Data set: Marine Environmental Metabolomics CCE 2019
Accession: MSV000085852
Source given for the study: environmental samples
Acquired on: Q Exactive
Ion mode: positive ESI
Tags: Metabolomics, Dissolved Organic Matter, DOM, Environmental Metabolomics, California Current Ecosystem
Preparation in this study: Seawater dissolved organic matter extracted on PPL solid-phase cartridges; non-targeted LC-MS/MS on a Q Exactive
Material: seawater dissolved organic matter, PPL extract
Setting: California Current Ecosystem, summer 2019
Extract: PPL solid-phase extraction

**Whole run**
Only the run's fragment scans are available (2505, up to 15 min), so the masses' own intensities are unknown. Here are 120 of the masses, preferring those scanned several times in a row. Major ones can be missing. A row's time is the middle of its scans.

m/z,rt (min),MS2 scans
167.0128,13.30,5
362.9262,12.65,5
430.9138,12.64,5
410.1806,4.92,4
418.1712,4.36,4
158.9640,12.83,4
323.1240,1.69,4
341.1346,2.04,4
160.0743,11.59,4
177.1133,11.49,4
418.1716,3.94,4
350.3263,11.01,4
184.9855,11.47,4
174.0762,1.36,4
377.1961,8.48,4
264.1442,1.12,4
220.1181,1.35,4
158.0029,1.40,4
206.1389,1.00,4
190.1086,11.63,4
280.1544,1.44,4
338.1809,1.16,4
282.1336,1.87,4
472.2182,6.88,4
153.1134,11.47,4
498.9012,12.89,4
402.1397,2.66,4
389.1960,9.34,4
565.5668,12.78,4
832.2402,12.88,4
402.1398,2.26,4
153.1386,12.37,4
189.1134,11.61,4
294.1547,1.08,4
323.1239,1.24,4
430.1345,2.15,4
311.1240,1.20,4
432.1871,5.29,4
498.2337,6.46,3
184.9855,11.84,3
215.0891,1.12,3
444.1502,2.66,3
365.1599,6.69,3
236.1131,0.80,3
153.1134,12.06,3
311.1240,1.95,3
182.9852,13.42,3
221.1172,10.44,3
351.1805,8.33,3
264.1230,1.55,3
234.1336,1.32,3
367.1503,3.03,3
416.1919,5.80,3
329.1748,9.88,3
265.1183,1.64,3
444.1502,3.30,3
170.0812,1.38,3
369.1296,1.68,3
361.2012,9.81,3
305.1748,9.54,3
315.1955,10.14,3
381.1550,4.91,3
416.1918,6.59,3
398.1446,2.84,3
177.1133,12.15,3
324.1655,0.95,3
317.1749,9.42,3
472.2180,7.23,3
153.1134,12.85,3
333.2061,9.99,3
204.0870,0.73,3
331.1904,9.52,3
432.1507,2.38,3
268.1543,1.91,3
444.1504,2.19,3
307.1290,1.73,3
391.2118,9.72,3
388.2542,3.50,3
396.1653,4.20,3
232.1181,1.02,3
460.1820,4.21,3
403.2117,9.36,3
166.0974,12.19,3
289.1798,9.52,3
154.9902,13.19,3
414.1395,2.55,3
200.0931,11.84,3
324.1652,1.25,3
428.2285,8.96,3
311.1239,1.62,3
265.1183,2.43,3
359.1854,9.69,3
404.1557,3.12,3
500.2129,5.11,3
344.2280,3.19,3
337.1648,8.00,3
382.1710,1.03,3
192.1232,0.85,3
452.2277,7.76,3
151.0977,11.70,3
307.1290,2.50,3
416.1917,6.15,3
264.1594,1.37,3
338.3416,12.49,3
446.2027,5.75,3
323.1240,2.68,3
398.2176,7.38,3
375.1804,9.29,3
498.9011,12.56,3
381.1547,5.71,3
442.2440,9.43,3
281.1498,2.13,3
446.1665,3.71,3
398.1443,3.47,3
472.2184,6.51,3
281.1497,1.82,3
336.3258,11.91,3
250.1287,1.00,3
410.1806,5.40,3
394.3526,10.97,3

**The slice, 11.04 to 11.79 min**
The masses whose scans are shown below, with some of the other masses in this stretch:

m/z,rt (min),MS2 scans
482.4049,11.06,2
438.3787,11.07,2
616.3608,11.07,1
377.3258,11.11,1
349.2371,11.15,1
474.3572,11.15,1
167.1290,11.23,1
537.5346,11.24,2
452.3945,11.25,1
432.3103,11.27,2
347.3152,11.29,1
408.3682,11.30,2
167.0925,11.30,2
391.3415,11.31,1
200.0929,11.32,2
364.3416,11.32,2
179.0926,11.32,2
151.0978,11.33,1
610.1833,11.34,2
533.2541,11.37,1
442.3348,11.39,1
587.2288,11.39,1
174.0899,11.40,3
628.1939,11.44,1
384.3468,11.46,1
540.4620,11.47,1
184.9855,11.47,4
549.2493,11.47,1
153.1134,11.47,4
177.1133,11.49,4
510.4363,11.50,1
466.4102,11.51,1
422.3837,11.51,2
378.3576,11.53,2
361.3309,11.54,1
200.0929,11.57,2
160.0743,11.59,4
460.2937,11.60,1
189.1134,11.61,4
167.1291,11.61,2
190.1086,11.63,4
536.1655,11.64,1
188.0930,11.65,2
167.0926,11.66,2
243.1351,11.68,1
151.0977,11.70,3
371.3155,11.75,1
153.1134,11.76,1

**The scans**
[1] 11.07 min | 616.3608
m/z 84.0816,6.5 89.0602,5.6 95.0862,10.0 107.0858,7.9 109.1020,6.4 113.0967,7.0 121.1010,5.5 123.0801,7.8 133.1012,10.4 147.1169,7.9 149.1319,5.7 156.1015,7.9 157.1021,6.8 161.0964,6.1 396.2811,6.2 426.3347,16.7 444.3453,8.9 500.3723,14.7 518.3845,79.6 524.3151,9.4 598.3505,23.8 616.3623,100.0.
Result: Ion C31H55NO9P+; neutral C31H54NO9P, RDBE 6; structure open.
Assigned peaks:
  84.0816 C5H10N+
  95.0862 C7H11+
  107.0858 C8H11+
  109.1020 C8H13+
  113.0967 C7H13O+
  121.1010 C9H13+
  123.0801 C8H11O+
  133.1012 C10H13+
  147.1169 C11H15+
  157.1021 C12H13+
  161.0964 C11H13O+
  426.3347 C21H49NO5P+
  518.3845 C31H52NO5+ loss of H3PO4
  524.3151 C28H47NO6P+ loss of C3H8O3
  598.3505 C31H53NO8P+ loss of H2O
  616.3623 C31H55NO9P+ precursor

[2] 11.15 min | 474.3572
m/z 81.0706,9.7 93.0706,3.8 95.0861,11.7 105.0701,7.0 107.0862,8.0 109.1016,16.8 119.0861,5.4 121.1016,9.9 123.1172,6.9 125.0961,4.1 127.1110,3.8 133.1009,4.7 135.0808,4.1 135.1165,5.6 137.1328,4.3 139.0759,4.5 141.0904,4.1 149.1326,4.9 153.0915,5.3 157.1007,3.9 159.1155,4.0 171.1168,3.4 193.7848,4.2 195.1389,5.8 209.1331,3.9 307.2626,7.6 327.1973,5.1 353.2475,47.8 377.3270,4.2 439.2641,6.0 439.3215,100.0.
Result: Ion C29H48NO4+, likely [M+NH4]+ of C29H44O4; structure open. Estimated probability 0.91.
Assigned peaks:
  81.0706 C6H9+
  95.0861 C7H11+
  105.0701 C8H9+
  107.0862 C8H11+
  109.1016 C8H13+
  119.0861 C9H11+
  121.1016 C9H13+
  123.1172 C9H15+
  125.0961 C8H13O+
  133.1009 C10H13+
  135.0808 C9H11O+
  135.1165 C10H15+
  137.1328 C10H17+
  139.0759 C8H11O2+
  149.1326 C11H17+
  153.0915 C9H13O2+
  195.1389 C12H19O2+
  439.3215 C29H43O3+ loss of H2O + NH3

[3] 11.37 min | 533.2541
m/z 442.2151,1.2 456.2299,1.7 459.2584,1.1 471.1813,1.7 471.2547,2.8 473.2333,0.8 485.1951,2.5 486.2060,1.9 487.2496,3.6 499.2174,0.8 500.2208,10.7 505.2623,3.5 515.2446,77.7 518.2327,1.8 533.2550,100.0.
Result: Ion C33H33N4O3+, likely [M+H]+ of C33H32N4O3; structure open. Estimated probability 0.81. Class: Tetrapyrroles and derivatives.
Assigned peaks:
  487.2496 C32H31N4O+ loss of CH2O2
  500.2208 C32H28N4O2+•
  505.2623 C32H33N4O2+ loss of CO
  515.2446 C33H31N4O2+ loss of H2O
  533.2550 C33H33N4O3+ precursor

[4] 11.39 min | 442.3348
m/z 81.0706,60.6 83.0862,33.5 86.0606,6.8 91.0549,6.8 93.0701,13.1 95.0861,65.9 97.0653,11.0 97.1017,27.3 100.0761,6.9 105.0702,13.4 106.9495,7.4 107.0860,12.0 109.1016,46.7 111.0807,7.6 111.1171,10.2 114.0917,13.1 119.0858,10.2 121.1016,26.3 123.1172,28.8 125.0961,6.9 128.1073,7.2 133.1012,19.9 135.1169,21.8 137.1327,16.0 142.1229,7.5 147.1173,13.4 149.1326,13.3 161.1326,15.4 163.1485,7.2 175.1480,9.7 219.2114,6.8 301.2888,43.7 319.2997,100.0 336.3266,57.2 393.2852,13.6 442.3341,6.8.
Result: C25H48NO3S+ fits the precursor's mass; [M+H]+ of C25H47NO3S. Structure not assigned.
Assigned peaks:
  81.0706 C6H9+
  83.0862 C6H11+
  86.0606 C4H8NO+
  91.0549 C7H7+
  93.0701 C7H9+
  95.0861 C7H11+
  97.0653 C6H9O+
  97.1017 C7H13+
  100.0761 C5H10NO+
  105.0702 C8H9+
  107.0860 C8H11+
  109.1016 C8H13+
  111.0807 C7H11O+
  111.1171 C8H15+
  114.0917 C6H12NO+
  119.0858 C9H11+
  121.1016 C9H13+
  123.1172 C9H15+
  125.0961 C8H13O+
  128.1073 C7H14NO+
  133.1012 C10H13+
  135.1169 C10H15+
  137.1327 C10H17+
  142.1229 C8H16NO+
  147.1173 C11H15+
  149.1326 C11H17+
  161.1326 C12H17+
  163.1485 C12H19+
  175.1480 C13H19+
  219.2114 C16H27+
  301.2888 C22H37+
  319.2997 C22H39O+
  336.3266 C22H42NO+
  393.2852 C24H41O2S+
  442.3341 C25H48NO3S+ precursor

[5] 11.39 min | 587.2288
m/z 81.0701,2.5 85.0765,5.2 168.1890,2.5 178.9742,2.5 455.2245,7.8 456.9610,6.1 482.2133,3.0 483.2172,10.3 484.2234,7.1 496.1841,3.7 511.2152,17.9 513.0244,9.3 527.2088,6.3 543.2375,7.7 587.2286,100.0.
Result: Ion formula probably C35H31N4O5+. This scan alone may not settle the call.

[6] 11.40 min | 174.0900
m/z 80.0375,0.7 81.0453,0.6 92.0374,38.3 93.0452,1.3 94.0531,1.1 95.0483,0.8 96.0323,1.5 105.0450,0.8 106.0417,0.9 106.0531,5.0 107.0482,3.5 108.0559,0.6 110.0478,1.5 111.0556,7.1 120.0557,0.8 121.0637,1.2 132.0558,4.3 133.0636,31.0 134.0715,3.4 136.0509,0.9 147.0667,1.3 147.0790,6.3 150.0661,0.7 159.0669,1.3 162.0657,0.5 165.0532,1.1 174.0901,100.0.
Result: Mass differences fit HCN to 147.0790. Small ions: 134.0715 C7H8N3+, 132.0558 C7H6N3+.

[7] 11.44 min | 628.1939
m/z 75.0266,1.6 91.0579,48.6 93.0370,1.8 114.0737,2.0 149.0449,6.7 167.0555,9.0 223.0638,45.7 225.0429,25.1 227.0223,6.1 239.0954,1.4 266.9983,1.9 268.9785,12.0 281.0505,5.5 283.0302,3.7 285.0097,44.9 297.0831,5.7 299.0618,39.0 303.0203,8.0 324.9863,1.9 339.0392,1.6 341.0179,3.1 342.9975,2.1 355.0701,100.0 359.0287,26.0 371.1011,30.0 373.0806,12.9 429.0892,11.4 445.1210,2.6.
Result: Likely siloxane background ion. Estimated probability 0.95.

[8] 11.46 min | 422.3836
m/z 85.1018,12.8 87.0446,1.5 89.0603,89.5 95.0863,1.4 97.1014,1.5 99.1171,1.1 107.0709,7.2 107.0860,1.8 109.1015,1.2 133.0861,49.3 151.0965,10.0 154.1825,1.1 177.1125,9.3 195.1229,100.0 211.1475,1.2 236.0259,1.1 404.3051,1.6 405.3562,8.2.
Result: [M+NH4]+ of C23H48O5; a weak lead is 2-[2-[2-(2-pentadecoxyethoxy)ethoxy]ethoxy]ethanol, CCCCCCCCCCCCCCCOCCOCCOCCOCCO or something close to it. Estimated probability 0.51. Class: Organooxygen compounds.
Assigned peaks:
  85.1018 C6H13+
  107.0709 C4H11O3+
  151.0965 C6H15O4+
  195.1229 C8H19O5+

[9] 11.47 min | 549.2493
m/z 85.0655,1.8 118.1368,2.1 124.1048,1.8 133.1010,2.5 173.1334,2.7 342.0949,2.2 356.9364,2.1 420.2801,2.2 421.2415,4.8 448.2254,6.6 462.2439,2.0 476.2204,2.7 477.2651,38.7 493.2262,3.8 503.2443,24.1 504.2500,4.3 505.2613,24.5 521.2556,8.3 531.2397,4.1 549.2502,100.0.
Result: Ion formula probably C33H33N4O4+. Estimated probability 0.58.
Candidates for C33H32N4O4 [M+H]+, with the chance of each:
  C=Cc1c(C)c2cc3nc4c5c6[nH]c(cc7nc(cc1[nH]2)C(C)=C7CC)c(C)c6C(=O)OC5(O)C(=O)CCC4C3C 0.09
  C=CC1=C(C)c2cc3[nH]c(c4c5[nH]c(cc6nc(cc1n2)C(C)=C6CC)c(C)c5C(=O)OC4=O)C(CCC=O)C3C (in silico) 0.05
  not listed 0.86
Assigned peaks:
  85.0655 C5H9O+
  133.1010 C10H13+
  173.1334 C13H17+
  421.2415 C28H29N4+
  462.2439 C32H32NO2+ loss of CHN3O2
  477.2651 C31H33N4O+ loss of C2O3
  493.2262 C30H29N4O3+ loss of C3H4O
  503.2443 C32H31N4O2+ loss of CH2O2
  505.2613 C32H33N4O2+ loss of CO2
  521.2556 C32H33N4O3+ loss of CO
  531.2397 C33H31N4O3+ loss of H2O
  549.2502 C33H33N4O4+ precursor

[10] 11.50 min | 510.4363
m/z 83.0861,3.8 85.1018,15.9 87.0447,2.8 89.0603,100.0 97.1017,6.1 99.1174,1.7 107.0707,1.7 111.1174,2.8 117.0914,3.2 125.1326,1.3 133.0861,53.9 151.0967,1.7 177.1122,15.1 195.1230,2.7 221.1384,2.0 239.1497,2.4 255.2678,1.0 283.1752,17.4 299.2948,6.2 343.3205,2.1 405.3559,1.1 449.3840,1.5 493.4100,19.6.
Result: [M+NH4]+ of C27H56O7; a weak lead is CCCCCCCCCCCCCCCOCCOCCOCCOCCOCCOCCO or something close to it. Estimated probability 0.51. Class: Organooxygen compounds.
Assigned peaks:
  85.1018 C6H13+
  97.1017 C7H13+
  283.1752 C12H27O7+
  493.4100 C27H57O7+ loss of NH3

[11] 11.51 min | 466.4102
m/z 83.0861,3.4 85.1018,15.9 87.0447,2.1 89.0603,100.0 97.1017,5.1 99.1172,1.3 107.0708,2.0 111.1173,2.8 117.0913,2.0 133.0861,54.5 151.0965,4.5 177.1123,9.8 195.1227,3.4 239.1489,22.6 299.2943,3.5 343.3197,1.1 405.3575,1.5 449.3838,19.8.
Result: [M+NH4]+ of C25H52O6; a weak lead is CCCCCCCCCCCCCCCOCCOCCOCCOCCOCCO or something close to it. Estimated probability 0.54. Class: Organooxygen compounds.
Assigned peaks:
  85.1018 C6H13+
  97.1017 C7H13+
  151.0965 C6H15O4+
  239.1489 C10H23O6+
  449.3838 C25H53O6+ loss of NH3

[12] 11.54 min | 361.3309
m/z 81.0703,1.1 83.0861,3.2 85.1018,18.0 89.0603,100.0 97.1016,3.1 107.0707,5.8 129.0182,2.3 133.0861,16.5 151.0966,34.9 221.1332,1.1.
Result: Likely 2-[2-(2-pentadecoxyethoxy)ethoxy]ethanol, CCCCCCCCCCCCCCCOCCOCCOCCO or a close isomer (C21H44O4, [M+H]+). Estimated probability 0.74. Class: Organooxygen compounds.
Assigned peaks:
  85.1018 C6H13+
  107.0707 C4H11O3+
  151.0966 C6H15O4+

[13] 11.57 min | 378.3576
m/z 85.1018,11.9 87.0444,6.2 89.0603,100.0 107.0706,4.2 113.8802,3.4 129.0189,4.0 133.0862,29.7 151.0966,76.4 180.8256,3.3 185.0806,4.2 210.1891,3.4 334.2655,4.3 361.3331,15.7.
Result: Comes out with scan 12, and together they fit one molecule, C21H44O4, as [M+H]+ there and [M+NH4]+ here. [M+NH4]+ of C21H44O4; a weak lead is 2-[2-(2-pentadecoxyethoxy)ethoxy]ethanol, CCCCCCCCCCCCCCCOCCOCCOCCO or something close to it. Estimated probability 0.65. Class: Organooxygen compounds.
Assigned peaks:
  85.1018 C6H13+
  87.0444 C4H7O2+
  107.0706 C4H11O3+
  151.0966 C6H15O4+
  361.3331 C21H45O4+ loss of NH3

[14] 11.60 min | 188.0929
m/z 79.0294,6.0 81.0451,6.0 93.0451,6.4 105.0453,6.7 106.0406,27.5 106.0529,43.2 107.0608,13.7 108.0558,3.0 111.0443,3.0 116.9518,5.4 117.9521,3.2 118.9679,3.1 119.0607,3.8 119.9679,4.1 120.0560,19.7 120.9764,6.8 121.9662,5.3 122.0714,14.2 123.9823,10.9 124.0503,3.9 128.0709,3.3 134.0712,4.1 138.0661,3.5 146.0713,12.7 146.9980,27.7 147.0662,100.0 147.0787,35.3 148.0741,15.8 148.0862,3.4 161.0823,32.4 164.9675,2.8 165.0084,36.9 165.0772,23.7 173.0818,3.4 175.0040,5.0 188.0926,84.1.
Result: The ion is C9H10N5+. This scan alone may not settle the call. Estimated probability 0.98.
Assigned peaks:
  79.0294 C4H3N2+
  81.0451 C4H5N2+
  93.0451 C5H5N2+ loss of C4H5N3
  105.0453 C6H5N2+ loss of C3H5N3
  106.0406 C5H4N3+ loss of C4H6N2
  106.0529 C6H6N2+•
  107.0608 C6H7N2+ loss of C3H3N3
  120.0560 C6H6N3+ loss of C3H4N2
  122.0714 C6H8N3+ loss of C3H2N2
  134.0712 C7H8N3+ loss of C2H2N2
  146.0713 C8H8N3+ loss of CH2N2
  147.0662 C7H7N4+ loss of C2H3N
  148.0741 C7H8N4+•
  161.0823 C8H9N4+ loss of HCN
  188.0926 C9H10N5+ precursor

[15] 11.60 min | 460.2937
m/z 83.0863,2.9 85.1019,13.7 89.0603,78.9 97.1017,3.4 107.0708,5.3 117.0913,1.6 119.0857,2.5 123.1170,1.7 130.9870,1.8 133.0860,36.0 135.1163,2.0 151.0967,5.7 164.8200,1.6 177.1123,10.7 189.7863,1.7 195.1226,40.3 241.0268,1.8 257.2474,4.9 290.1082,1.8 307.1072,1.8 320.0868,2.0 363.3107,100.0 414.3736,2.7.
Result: Likely CCCCCCCCCCCCOCCOCCOCCOCCOS(=O)(=O)O or a close isomer (C20H42O8S, [M+NH4]+). Estimated probability 0.75. Class: Organic sulfuric acids and derivatives.
Assigned peaks:
  85.1019 C6H13+
  89.0603 C4H9O2+
  107.0708 C4H11O3+
  133.0860 C6H13O3+
  151.0967 C6H15O4+
  177.1123 C8H17O4+
  195.1226 C8H19O5+
  257.2474 C16H33O2+
  363.3107 C20H43O5+ loss of H3NO3S

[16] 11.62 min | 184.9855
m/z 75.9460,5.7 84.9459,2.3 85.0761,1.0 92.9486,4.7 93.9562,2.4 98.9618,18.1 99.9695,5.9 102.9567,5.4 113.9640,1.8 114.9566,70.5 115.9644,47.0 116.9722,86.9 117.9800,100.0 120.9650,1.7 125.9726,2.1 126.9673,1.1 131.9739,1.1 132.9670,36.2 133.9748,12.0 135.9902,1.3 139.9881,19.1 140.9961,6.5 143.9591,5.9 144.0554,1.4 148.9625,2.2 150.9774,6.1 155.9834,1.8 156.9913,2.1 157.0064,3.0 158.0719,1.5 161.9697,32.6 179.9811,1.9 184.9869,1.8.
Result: Likely inorganic or metal-containing ion. Estimated probability 0.80.

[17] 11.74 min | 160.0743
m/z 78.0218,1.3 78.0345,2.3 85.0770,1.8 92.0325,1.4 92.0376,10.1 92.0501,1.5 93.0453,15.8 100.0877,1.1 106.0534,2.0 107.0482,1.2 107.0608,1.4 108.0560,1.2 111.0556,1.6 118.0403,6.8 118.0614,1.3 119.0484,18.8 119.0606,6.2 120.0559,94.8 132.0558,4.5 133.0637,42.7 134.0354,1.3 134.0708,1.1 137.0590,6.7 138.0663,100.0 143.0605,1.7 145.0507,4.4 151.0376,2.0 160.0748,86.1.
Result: Mass differences fit HCN to 133.0637. Small ions: 120.0559 C6H6N3+, 119.0606 C7H7N2+, 118.0403 C6H4N3+, 93.0453 C5H5N2+.

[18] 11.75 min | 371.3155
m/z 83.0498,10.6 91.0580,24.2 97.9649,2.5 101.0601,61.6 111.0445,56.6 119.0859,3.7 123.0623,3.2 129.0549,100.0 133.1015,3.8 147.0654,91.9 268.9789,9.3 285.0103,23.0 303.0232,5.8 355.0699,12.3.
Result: [M+H]+ of C22H42O4, probably Di(2-ethylhexyl) adipate, CCCCC(CC)COC(=O)CCCCC(=O)OCC(CC)CCCC. Estimated probability 0.74. Class: Fatty Acyls.
Candidates for C22H42O4 [M+H]+, with the chance of each:
  Di(2-ethylhexyl) adipate, CCCCC(CC)COC(=O)CCCCC(=O)OCC(CC)CCCC 0.74
  Dioctyl adipate, CCCCCCCCOC(=O)CCCCC(=O)OCCCCCCCC 0.07
  not listed 0.19
Assigned peaks:
  83.0498 C5H7O+
  101.0601 C5H9O2+
  111.0445 C6H7O2+
  129.0549 C6H9O3+
  147.0654 C6H11O4+

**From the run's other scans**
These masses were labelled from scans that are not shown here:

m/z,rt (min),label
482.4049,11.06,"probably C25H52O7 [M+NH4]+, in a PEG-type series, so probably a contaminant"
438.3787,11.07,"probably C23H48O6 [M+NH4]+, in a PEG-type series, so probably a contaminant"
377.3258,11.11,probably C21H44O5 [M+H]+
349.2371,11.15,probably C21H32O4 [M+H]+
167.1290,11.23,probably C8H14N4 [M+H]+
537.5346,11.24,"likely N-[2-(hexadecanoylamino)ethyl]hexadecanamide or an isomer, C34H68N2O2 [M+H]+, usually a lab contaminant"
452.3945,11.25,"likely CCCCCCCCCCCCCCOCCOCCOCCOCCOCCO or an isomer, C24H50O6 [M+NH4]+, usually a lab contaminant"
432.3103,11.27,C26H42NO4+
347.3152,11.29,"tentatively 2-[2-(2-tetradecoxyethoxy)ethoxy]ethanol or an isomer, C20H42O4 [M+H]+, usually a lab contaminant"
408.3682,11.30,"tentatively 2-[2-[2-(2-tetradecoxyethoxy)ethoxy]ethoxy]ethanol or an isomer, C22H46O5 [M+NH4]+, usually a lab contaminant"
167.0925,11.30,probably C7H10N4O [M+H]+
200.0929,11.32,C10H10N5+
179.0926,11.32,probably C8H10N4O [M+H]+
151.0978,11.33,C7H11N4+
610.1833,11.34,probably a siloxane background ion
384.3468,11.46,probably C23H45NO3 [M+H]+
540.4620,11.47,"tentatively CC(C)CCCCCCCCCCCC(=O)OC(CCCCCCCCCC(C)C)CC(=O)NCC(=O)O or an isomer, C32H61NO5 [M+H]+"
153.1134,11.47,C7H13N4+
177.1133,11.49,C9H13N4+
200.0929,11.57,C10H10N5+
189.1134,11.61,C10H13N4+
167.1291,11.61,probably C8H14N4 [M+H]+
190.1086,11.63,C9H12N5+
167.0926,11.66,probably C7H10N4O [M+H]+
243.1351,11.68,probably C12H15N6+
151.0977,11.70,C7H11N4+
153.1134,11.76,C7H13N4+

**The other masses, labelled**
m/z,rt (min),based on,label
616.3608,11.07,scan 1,C31H55NO9P+
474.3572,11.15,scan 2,probably C29H44O4 [M+NH4]+
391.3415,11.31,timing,"probably [M+H]+ of the molecule that gives 408.3682 (C22H46O5), usually a lab contaminant"
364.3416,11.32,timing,"probably [M+NH4]+ of the molecule that gives 347.3152 (tentatively 2-[2-(2-tetradecoxyethoxy)ethoxy]ethanol or an isomer), usually a lab contaminant"
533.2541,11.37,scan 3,probably C33H32N4O3 [M+H]+
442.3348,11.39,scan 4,probably C25H47NO3S [M+H]+
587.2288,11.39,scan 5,tentatively C35H31N4O5+
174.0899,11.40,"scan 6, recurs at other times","not assigned (perhaps background, or a peak's tail)"
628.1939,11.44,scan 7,probably a siloxane background ion
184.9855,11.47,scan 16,probably an inorganic or metal-containing ion
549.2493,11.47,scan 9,tentatively C33H33N4O4+
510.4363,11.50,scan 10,"tentatively CCCCCCCCCCCCCCCOCCOCCOCCOCCOCCOCCO or an isomer, C27H56O7 [M+NH4]+, usually a lab contaminant"
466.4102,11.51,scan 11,"tentatively CCCCCCCCCCCCCCCOCCOCCOCCOCCOCCO or an isomer, C25H52O6 [M+NH4]+, usually a lab contaminant"
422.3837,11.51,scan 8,"tentatively 2-[2-[2-(2-pentadecoxyethoxy)ethoxy]ethoxy]ethanol or an isomer, C23H48O5 [M+NH4]+, usually a lab contaminant"
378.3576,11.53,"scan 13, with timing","probably [M+NH4]+ of the molecule that gives 361.3309 (likely 2-[2-(2-pentadecoxyethoxy)ethoxy]ethanol or an isomer), usually a lab contaminant"
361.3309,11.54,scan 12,"likely 2-[2-(2-pentadecoxyethoxy)ethoxy]ethanol or an isomer, C21H44O4 [M+H]+, usually a lab contaminant"
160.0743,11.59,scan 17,not assigned
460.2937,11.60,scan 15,"likely CCCCCCCCCCCCOCCOCCOCCOCCOS(=O)(=O)O or an isomer, C20H42O8S [M+NH4]+, usually a lab contaminant"
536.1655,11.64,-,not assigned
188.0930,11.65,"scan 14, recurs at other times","probably C9H10N5+ (perhaps background, or a peak's tail)"
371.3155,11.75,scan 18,"likely Di(2-ethylhexyl) adipate, C22H42O4 [M+H]+, usually a lab contaminant"

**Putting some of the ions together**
- At 11.29 min, 2 masses probably come from one molecule, tentatively 2-[2-(2-tetradecoxyethoxy)ethoxy]ethanol or an isomer (C20H42O4), usually a lab contaminant: 347.3152 [M+H]+ and 364.3416 [M+NH4]+.
- At 11.30 min, 2 masses probably come from one molecule, tentatively 2-[2-[2-(2-tetradecoxyethoxy)ethoxy]ethoxy]ethanol or an isomer (C22H46O5), usually a lab contaminant: 408.3682 [M+NH4]+ and 391.3415 [M+H]+.
- At 11.54 min, 2 masses probably come from one molecule, likely 2-[2-(2-pentadecoxyethoxy)ethoxy]ethanol or an isomer (C21H44O4), usually a lab contaminant: 361.3309 [M+H]+ and 378.3576 [M+NH4]+.